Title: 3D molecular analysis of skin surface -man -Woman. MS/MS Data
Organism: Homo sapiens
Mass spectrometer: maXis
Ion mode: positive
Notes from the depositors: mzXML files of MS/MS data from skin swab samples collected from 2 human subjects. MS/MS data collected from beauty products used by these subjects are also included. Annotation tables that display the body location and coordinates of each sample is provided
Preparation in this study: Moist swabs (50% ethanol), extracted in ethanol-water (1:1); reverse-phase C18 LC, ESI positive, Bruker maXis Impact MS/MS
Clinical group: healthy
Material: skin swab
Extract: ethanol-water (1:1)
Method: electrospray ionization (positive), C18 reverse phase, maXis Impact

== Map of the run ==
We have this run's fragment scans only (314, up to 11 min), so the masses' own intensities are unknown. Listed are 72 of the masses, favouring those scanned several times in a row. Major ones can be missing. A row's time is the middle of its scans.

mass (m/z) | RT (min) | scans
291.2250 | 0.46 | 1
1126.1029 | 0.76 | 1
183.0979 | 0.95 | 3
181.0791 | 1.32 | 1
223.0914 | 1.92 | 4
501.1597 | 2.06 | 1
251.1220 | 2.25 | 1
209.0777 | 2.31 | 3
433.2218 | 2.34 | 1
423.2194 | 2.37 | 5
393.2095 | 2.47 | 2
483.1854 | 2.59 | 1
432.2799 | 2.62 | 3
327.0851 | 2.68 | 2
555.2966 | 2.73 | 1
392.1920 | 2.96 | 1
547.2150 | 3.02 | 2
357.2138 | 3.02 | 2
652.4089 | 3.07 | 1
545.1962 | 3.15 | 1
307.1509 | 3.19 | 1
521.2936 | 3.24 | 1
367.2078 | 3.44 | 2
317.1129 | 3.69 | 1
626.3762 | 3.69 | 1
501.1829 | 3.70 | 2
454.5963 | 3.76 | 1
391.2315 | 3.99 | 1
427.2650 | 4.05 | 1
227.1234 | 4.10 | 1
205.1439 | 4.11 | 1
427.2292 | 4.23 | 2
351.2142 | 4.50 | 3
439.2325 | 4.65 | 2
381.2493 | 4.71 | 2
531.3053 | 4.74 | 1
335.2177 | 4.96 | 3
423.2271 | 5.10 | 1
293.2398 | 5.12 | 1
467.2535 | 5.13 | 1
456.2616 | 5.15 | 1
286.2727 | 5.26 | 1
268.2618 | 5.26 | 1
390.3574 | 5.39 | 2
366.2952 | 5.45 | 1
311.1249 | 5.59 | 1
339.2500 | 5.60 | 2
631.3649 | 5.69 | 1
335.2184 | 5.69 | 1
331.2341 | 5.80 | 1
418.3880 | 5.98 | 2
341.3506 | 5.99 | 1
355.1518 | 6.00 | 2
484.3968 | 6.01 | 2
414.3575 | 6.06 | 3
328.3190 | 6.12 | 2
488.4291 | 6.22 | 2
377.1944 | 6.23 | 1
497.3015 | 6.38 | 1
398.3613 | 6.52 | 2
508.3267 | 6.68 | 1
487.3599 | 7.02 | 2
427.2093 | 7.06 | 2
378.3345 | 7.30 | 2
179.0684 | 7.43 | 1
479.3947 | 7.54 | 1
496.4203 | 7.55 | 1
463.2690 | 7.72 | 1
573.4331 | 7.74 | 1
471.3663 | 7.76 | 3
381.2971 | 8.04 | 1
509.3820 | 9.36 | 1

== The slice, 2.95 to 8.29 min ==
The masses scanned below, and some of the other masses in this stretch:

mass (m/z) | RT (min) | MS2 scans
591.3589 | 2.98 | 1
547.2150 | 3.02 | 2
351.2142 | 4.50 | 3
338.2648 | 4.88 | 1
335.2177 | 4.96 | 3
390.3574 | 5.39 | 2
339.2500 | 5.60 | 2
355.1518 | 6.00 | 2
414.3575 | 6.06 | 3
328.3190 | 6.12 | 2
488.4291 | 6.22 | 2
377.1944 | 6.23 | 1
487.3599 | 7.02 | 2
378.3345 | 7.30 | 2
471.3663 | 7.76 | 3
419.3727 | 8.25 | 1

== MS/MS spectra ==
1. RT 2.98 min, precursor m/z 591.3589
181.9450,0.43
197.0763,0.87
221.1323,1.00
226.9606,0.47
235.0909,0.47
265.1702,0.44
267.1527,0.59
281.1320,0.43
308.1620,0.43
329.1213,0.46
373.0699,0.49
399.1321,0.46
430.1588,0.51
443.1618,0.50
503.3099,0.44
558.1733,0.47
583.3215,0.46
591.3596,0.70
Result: Ion formula probably C26H55O14+. This scan alone may not settle the call. Much of the strong signal is not assigned to this ion.

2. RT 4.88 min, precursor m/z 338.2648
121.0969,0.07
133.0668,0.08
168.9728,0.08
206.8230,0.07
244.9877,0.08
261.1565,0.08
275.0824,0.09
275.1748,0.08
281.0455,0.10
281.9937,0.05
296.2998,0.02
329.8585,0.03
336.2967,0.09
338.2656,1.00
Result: Ion formula probably C18H37NNaO3+. Another ion of the same compound would help confirm this.

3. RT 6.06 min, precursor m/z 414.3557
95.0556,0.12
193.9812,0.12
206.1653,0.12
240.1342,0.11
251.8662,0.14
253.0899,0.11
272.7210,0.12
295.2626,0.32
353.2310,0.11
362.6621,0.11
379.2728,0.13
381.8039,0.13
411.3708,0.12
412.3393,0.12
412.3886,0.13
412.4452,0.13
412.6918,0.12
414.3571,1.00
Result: Ion formula probably C24H48NO4+. Another ion of the same compound would help confirm this. Much of the strong signal is not assigned to this ion.

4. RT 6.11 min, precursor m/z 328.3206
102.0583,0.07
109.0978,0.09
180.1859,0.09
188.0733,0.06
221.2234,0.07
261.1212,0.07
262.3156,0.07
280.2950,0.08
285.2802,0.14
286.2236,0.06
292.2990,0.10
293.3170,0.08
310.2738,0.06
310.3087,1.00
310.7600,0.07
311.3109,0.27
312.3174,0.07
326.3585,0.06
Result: Ion formula probably C20H42NO2+. Estimated probability 0.79.
Fragment ions:
  310.3087: C20H40NO+ (H2O lost)
  292.2990: C20H38N+ (2 H2O lost)
  285.2802: C18H37O2+ (C2H5N lost)

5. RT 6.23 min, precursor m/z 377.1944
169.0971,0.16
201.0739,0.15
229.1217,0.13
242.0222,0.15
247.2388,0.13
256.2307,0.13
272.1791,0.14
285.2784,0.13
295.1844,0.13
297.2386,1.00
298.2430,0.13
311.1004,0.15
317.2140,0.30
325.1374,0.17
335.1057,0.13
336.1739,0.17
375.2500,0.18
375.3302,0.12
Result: Ion formula probably C16H34NaO6S+. This scan alone may not settle the call. Much of the strong signal is not assigned to this ion.

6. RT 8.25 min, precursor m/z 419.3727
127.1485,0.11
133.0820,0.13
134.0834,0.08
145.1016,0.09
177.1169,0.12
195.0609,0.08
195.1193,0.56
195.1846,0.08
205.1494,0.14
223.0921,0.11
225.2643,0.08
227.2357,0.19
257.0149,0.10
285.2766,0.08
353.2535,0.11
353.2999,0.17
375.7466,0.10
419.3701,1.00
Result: Ion formula probably C24H51O5+. This scan alone may not settle the call.

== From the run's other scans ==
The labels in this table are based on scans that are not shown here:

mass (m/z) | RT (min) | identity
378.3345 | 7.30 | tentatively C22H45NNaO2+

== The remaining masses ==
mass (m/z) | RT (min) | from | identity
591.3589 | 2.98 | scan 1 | tentatively C26H55O14+ (the spectrum may be mixed)
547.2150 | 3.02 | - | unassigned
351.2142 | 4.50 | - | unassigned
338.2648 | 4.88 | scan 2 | tentatively C18H37NNaO3+
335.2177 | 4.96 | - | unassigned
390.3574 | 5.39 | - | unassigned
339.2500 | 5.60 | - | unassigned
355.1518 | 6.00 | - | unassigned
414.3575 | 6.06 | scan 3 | tentatively C24H48NO4+ (the spectrum may be mixed)
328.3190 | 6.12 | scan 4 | tentatively C20H42NO2+
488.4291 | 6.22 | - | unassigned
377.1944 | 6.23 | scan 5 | tentatively C16H34NaO6S+ (the spectrum may be mixed)
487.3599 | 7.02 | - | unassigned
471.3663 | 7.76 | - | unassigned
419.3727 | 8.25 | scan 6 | tentatively C24H51O5+